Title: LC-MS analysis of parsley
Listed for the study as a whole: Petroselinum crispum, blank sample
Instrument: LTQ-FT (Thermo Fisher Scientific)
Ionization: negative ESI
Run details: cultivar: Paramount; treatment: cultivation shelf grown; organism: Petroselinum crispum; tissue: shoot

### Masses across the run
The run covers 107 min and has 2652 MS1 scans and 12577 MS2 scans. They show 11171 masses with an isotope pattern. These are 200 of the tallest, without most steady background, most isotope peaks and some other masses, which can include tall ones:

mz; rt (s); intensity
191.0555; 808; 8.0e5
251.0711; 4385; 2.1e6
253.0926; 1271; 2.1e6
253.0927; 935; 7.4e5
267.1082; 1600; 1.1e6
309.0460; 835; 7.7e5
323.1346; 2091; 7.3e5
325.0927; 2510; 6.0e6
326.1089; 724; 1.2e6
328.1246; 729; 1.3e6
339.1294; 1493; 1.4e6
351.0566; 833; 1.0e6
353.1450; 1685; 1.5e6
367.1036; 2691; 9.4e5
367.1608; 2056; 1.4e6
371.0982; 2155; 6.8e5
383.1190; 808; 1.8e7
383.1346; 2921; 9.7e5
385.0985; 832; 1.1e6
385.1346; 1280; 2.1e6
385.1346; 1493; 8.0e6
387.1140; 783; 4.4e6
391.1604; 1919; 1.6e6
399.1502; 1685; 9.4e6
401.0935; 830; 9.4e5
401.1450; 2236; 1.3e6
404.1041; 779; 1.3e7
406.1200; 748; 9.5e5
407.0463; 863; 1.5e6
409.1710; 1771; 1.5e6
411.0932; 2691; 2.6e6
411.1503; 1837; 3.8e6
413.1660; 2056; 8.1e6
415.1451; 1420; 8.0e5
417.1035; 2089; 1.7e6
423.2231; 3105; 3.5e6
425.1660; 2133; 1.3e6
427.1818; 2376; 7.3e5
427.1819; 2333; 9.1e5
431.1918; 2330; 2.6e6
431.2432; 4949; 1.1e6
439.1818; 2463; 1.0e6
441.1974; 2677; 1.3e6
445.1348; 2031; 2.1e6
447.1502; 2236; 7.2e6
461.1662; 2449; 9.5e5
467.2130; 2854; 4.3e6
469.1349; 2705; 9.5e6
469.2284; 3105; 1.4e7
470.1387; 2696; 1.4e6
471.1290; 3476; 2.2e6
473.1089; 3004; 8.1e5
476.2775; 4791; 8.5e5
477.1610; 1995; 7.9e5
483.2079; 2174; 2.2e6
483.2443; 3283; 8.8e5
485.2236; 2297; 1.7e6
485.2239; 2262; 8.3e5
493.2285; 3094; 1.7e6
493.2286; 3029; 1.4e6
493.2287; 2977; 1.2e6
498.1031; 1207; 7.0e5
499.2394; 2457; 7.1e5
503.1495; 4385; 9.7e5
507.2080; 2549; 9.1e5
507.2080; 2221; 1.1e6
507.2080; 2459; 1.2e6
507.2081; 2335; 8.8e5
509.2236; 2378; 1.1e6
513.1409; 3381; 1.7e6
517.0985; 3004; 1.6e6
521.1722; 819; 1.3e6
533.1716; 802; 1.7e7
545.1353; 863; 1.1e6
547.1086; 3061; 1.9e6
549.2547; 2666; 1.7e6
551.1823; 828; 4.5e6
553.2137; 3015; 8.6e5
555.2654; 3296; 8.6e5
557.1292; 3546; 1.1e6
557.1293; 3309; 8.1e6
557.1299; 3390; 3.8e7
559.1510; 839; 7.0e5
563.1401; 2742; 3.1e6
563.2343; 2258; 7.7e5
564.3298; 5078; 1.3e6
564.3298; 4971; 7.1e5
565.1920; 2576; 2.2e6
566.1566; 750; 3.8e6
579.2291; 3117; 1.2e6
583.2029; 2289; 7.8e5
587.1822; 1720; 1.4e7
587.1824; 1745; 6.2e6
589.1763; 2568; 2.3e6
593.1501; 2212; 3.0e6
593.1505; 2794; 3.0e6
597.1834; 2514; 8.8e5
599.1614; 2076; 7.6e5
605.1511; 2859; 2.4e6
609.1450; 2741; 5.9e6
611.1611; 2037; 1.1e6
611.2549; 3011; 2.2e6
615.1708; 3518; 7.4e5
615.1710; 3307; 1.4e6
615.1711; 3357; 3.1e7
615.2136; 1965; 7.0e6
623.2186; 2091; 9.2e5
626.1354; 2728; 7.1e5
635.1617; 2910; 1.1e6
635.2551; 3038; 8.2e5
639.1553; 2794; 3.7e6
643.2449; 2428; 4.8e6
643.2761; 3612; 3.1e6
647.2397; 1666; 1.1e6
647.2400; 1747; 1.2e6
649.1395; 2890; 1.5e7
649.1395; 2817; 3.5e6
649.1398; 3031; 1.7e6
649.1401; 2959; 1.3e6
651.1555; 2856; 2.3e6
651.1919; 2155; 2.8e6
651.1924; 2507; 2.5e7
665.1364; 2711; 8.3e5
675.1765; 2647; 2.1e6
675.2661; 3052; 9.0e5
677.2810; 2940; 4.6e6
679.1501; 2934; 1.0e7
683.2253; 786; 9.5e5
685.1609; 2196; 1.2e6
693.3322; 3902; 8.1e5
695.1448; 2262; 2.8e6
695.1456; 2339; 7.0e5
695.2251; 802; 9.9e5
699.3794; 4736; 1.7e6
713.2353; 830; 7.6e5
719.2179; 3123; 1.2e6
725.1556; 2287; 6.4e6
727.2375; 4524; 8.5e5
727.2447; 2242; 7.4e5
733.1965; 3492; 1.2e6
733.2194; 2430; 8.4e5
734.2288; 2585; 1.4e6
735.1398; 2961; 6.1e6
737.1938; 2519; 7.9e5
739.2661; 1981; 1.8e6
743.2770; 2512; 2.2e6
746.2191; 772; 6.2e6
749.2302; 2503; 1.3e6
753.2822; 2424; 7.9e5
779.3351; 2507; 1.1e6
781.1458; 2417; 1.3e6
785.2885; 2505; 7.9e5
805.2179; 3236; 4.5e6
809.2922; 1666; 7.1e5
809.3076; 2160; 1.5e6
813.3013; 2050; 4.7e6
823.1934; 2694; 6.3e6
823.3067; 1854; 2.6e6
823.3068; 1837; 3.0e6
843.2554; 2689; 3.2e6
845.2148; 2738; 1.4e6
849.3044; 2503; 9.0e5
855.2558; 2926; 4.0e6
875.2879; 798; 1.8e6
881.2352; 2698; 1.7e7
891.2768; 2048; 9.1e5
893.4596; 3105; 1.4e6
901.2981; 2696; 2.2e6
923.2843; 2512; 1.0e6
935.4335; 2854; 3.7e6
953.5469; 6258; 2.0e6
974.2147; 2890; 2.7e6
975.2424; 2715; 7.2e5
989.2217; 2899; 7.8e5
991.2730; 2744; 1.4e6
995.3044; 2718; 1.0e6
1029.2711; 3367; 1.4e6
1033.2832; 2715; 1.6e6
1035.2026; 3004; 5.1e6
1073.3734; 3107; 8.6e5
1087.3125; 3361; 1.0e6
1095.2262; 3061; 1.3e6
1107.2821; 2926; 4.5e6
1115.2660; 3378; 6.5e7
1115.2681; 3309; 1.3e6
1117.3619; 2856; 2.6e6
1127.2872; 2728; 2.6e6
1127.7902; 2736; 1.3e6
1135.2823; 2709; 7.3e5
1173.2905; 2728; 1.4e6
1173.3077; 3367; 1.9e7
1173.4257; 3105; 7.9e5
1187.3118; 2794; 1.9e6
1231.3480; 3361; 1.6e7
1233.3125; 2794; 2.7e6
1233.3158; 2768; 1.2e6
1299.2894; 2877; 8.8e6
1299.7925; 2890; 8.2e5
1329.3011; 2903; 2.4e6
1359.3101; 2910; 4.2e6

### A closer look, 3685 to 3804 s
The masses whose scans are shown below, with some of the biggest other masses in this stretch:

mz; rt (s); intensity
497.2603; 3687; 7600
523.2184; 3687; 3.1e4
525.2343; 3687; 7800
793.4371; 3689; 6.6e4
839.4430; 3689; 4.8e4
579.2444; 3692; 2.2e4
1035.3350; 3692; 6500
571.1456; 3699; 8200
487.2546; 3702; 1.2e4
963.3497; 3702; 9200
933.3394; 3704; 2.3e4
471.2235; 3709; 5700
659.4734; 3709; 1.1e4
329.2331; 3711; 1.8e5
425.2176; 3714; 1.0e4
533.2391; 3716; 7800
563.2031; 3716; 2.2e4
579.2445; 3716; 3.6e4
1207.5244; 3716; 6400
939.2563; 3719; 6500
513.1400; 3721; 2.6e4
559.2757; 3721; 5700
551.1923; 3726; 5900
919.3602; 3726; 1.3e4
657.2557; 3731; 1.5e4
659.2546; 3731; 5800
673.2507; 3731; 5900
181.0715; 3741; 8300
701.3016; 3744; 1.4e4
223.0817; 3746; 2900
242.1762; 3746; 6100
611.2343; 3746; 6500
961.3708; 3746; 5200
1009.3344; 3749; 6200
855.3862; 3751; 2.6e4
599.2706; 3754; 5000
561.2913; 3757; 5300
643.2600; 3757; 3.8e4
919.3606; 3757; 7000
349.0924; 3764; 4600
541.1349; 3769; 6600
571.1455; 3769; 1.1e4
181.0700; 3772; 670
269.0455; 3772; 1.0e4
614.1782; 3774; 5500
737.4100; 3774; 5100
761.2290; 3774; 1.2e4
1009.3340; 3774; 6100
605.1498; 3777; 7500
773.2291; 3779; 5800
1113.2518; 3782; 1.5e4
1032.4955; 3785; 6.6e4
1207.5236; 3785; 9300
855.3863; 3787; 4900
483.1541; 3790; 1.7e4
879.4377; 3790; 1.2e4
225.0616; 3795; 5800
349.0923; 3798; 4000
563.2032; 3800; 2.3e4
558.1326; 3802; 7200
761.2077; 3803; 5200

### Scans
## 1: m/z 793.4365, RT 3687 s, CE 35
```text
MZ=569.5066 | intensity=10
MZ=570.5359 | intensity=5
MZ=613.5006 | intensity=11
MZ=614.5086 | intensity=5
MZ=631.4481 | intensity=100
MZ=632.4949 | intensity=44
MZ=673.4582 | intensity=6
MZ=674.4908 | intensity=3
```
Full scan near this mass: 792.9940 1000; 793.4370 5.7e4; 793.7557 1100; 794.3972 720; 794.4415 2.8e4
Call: Best ion formula, uncertain: C42H65O14-. A better scan would help confirm this.

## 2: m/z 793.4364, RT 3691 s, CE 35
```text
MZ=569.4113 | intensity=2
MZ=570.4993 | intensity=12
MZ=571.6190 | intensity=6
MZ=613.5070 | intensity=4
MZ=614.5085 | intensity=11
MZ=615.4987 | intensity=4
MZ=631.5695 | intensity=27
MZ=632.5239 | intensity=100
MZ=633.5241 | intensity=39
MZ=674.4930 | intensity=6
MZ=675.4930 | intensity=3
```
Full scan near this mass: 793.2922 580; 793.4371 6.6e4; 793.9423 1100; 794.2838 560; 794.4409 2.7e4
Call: Best ion formula, uncertain: C42H65O14-. A better scan would help confirm this. Much of the strong signal is not assigned to this ion.

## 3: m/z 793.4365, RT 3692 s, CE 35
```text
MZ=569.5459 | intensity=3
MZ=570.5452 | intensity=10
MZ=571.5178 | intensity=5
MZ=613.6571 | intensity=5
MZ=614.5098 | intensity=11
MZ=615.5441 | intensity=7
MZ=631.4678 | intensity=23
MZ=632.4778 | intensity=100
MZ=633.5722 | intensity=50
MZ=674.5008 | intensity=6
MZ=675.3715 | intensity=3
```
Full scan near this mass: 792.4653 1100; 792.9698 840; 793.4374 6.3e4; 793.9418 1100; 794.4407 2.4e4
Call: Best ion formula, uncertain: C42H65O14-. A better scan would help confirm this. Much of the strong signal is not assigned to this ion.

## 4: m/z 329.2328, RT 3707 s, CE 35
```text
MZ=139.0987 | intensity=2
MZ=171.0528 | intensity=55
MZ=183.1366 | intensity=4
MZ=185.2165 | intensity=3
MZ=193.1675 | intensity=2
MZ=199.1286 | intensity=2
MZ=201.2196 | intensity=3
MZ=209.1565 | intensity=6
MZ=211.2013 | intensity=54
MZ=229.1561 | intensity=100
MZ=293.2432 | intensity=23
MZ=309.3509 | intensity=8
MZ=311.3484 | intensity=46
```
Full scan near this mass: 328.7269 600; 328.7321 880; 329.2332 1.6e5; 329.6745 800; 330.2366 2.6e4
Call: Best ion formula, uncertain: C18H33O5-. A better scan would help confirm this. Much of the strong signal is not assigned to this ion.

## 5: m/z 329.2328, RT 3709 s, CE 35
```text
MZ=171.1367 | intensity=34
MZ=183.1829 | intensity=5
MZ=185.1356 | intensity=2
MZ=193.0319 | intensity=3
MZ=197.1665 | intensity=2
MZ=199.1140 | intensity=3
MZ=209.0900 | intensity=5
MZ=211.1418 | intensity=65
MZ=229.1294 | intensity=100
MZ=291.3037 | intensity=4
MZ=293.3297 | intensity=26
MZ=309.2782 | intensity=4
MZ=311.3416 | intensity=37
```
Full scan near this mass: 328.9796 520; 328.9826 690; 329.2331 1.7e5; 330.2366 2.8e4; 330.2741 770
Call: Best ion formula, uncertain: C18H33O5-. A better scan would help confirm this. Much of the strong signal is not assigned to this ion.

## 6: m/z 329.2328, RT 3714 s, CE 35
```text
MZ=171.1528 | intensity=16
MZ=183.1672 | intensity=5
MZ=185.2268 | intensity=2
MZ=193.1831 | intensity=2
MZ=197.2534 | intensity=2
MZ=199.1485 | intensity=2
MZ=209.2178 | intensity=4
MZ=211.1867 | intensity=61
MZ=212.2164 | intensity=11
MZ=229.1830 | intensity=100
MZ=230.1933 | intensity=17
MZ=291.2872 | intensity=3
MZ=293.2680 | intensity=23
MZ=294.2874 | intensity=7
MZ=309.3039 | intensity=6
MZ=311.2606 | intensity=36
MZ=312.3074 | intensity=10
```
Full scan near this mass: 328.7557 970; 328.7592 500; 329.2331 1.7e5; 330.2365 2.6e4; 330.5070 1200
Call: Best ion formula, uncertain: C18H33O5-. A better scan would help confirm this. Much of the strong signal is not assigned to this ion.

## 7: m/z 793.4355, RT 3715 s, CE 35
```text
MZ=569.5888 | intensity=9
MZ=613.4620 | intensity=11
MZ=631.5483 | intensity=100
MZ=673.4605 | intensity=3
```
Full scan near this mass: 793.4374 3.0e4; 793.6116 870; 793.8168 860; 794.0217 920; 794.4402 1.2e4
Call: The ion is C42H65O14-. A better scan would help confirm this. Much of the strong signal is not assigned to this ion.

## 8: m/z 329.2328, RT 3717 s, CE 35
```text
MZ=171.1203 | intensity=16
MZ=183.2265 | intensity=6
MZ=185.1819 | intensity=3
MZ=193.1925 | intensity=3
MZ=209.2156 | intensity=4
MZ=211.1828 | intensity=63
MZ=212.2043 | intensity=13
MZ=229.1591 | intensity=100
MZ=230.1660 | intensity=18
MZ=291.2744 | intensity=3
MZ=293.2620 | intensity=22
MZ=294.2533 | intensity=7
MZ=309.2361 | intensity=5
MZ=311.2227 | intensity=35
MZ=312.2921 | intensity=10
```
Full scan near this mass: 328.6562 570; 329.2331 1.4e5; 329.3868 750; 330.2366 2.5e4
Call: Best ion formula, uncertain: C18H33O5-.
Peaks: m/z 311.2227 C18H31O4- | m/z 229.1591 C16H21O-

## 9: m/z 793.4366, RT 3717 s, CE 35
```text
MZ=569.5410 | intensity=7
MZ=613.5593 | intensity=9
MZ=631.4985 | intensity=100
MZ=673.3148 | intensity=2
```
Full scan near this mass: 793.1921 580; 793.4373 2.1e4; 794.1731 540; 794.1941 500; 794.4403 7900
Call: Best ion formula, uncertain: C42H65O14-. Another ion of the same compound would help confirm this. Much of the strong signal is not assigned to this ion.

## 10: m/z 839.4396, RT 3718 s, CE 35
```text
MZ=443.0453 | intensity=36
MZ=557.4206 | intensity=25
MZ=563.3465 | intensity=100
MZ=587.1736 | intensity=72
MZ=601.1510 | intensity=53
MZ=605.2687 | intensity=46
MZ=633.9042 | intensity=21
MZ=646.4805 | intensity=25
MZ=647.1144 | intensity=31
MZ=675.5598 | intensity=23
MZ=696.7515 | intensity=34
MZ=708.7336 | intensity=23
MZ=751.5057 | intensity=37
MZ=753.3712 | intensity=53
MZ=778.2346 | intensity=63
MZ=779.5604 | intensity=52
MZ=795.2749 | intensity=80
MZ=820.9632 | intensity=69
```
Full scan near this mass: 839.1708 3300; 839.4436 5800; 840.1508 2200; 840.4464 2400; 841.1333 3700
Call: Best ion formula, uncertain: C43H67O16-. A better scan would help confirm this. Much of the strong signal is not assigned to this ion. The spectrum may be mixed.

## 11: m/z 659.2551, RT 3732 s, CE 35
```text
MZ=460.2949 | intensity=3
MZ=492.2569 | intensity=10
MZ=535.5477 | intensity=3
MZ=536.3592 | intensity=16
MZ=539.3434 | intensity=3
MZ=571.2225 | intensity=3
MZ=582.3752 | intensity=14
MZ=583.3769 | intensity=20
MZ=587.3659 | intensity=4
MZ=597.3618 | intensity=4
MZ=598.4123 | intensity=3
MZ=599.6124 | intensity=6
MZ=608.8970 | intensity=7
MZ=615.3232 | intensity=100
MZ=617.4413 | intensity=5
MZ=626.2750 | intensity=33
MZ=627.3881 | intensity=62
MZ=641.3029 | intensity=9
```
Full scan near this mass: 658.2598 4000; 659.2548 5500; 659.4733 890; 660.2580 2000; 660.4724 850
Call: Best ion formula, uncertain: C30H43O16-. Much of the strong signal is not assigned to this ion.

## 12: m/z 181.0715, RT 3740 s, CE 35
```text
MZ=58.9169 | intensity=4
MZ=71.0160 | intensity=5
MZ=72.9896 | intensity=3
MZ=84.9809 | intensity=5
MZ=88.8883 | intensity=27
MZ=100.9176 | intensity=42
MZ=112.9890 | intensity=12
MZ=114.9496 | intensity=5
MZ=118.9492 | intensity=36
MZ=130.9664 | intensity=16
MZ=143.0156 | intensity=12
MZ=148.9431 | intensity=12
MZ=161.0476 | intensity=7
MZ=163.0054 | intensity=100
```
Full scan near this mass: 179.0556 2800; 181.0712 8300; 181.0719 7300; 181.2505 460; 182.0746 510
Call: Best ion formula, uncertain: C6H13O6-. Much of the strong signal is not assigned to this ion. The spectrum may be mixed.

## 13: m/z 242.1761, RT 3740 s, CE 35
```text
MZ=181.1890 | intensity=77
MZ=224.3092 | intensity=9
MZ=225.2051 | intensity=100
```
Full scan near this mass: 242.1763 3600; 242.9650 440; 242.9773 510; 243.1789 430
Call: Best ion formula, uncertain: C13H24NO3-. Much of the strong signal is not assigned to this ion.

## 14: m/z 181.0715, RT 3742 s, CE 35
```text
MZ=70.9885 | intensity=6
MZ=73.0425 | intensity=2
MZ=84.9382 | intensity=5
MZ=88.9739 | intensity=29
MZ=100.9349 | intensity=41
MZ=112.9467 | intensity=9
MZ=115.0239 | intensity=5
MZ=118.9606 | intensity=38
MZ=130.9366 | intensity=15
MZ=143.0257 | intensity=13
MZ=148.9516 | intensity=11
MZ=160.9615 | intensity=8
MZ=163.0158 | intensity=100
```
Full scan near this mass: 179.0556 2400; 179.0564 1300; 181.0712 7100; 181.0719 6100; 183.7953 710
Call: Best ion formula, uncertain: C6H13O6-. A better scan would help confirm this. Much of the strong signal is not assigned to this ion.

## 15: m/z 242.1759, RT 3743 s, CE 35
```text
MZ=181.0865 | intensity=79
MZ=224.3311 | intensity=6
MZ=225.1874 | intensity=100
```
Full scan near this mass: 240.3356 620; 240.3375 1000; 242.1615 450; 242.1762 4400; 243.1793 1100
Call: Best ion formula, uncertain: C13H24NO3-. A better scan would help confirm this. Much of the strong signal is not assigned to this ion.

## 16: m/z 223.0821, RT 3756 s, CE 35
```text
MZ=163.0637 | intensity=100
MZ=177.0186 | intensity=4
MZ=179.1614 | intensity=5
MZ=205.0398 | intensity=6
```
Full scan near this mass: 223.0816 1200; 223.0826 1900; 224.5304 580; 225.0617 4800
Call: Best ion formula, uncertain: C8H15O7-. Much of the strong signal is not assigned to this ion.

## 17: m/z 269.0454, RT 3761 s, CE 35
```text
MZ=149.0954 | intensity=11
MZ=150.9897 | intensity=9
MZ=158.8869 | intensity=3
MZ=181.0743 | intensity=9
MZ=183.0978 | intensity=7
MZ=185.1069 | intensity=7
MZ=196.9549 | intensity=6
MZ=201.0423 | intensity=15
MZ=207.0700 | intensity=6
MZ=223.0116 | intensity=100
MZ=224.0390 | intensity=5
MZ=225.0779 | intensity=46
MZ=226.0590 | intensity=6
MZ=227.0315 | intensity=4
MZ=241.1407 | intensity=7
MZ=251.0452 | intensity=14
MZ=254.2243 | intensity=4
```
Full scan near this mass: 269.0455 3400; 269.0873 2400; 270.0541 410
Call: Best ion formula, uncertain: C15H9O5-. A better scan would help confirm this. Much of the strong signal is not assigned to this ion.

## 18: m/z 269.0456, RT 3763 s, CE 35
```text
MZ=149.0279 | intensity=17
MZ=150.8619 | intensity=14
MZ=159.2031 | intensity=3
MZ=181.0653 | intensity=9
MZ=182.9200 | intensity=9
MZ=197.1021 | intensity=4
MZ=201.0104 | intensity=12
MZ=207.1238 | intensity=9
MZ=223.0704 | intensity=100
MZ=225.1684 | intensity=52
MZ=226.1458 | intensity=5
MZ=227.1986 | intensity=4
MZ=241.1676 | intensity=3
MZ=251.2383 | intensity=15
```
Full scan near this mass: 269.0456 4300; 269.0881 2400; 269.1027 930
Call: Best ion formula, uncertain: C15H9O5-. A better scan would help confirm this. Much of the strong signal is not assigned to this ion.

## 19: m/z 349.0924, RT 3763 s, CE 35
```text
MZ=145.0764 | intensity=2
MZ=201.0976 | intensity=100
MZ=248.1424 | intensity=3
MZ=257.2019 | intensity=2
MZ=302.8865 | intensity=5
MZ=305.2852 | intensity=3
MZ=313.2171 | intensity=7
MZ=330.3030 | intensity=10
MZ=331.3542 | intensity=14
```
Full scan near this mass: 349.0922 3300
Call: Best ion formula, uncertain: C17H17O8-. Much of the strong signal is not assigned to this ion.

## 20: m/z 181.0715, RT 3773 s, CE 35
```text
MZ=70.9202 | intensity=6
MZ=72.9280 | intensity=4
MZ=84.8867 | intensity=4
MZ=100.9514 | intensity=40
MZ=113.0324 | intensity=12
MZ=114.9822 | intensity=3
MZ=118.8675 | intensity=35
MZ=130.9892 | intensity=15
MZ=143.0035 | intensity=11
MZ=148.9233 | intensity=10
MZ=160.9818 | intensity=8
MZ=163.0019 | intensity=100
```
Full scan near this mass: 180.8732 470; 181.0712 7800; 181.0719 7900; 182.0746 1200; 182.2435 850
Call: Best ion formula, uncertain: C6H13O6-. A better scan would help confirm this. Much of the strong signal is not assigned to this ion. The spectrum may be mixed.

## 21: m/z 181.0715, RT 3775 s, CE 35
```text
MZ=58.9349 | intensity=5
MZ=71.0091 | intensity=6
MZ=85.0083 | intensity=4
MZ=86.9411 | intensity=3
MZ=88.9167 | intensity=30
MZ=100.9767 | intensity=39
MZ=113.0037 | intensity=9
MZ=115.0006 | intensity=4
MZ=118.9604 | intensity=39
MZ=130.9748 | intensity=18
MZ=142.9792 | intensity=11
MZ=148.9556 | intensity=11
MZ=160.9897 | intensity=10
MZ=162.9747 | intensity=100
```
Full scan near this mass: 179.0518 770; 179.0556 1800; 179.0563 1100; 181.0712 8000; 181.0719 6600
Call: Best ion formula, uncertain: C6H13O6-. Much of the strong signal is not assigned to this ion. The spectrum may be mixed.

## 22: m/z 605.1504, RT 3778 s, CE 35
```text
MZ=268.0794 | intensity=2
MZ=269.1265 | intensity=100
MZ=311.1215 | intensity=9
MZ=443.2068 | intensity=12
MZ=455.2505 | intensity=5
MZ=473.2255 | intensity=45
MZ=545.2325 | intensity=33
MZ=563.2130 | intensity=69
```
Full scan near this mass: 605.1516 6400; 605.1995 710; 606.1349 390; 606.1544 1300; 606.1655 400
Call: Best ion formula, uncertain: C28H29O15-. A better scan would help confirm this. Much of the strong signal is not assigned to this ion.

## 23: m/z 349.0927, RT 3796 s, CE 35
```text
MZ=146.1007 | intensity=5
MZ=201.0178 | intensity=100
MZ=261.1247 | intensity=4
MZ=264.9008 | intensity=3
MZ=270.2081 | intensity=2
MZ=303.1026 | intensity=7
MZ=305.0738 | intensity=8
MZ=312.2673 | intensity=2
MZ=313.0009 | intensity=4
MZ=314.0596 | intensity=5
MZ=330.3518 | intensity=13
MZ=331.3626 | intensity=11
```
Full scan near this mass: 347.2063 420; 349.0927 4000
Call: Best ion formula, uncertain: C17H17O8-.

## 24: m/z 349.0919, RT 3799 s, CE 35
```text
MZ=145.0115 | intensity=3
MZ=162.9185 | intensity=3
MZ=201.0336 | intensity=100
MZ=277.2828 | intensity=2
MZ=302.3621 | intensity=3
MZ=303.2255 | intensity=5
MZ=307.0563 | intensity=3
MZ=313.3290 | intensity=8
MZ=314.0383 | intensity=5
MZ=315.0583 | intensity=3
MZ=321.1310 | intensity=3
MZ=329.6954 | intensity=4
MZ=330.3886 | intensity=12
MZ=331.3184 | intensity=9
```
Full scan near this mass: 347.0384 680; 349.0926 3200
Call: Best ion formula, uncertain: C17H17O8-. A better scan would help confirm this.

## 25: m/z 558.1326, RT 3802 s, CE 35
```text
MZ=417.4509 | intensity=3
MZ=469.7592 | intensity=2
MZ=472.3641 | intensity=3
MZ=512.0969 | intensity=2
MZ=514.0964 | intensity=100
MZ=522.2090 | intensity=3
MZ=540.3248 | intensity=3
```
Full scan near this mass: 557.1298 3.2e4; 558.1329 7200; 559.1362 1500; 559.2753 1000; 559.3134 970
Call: Candidate ion formulas, none certain: C18H29N3O15P-, score 0.14.

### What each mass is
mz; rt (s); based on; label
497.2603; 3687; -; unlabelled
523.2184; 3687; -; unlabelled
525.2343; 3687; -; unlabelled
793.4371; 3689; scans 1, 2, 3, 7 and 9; tentatively C42H65O14-
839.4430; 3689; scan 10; tentatively C43H67O16- (the spectrum may be mixed)
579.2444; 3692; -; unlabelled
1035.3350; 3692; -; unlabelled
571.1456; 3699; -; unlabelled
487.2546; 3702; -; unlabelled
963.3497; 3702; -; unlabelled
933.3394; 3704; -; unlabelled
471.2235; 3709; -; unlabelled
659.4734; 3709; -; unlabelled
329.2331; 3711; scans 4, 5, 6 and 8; tentatively C18H33O5- (the spectrum may be mixed)
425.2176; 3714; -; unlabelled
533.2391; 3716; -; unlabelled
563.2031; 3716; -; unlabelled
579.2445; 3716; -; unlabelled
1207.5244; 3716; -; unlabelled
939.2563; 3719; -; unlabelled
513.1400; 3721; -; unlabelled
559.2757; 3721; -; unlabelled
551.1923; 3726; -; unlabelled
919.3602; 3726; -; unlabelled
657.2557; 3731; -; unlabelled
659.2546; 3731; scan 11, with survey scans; probably an isotope peak of 657.2557, and not the ion that its scan alone suggests
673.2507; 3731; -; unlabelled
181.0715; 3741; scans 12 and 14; tentatively C6H13O6- (the spectrum may be mixed)
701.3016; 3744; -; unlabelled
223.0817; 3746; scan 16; tentatively C8H15O7- (the spectrum may be mixed)
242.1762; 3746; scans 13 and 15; tentatively C13H24NO3- (the spectrum may be mixed)
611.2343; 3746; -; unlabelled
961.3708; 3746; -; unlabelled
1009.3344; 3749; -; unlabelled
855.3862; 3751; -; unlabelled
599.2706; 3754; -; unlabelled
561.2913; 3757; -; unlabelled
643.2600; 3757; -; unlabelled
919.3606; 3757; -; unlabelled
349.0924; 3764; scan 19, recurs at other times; tentatively C17H17O8- (the spectrum may be mixed) (perhaps background, or a peak's tail)
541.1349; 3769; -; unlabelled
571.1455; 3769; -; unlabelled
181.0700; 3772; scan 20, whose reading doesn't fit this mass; unlabelled
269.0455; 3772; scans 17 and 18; tentatively C15H9O5- (the spectrum may be mixed)
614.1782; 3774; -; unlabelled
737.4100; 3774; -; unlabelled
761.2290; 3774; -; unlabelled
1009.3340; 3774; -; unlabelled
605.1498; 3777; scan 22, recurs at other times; tentatively C28H29O15- (the spectrum may be mixed) (perhaps background, or a peak's tail)
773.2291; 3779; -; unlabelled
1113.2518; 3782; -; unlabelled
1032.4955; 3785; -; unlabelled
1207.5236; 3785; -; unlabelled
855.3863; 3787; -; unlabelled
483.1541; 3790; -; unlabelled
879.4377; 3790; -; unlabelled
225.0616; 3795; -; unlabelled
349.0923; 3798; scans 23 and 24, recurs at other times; tentatively C17H17O8- (perhaps background, or a peak's tail)
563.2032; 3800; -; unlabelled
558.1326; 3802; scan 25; unlabelled
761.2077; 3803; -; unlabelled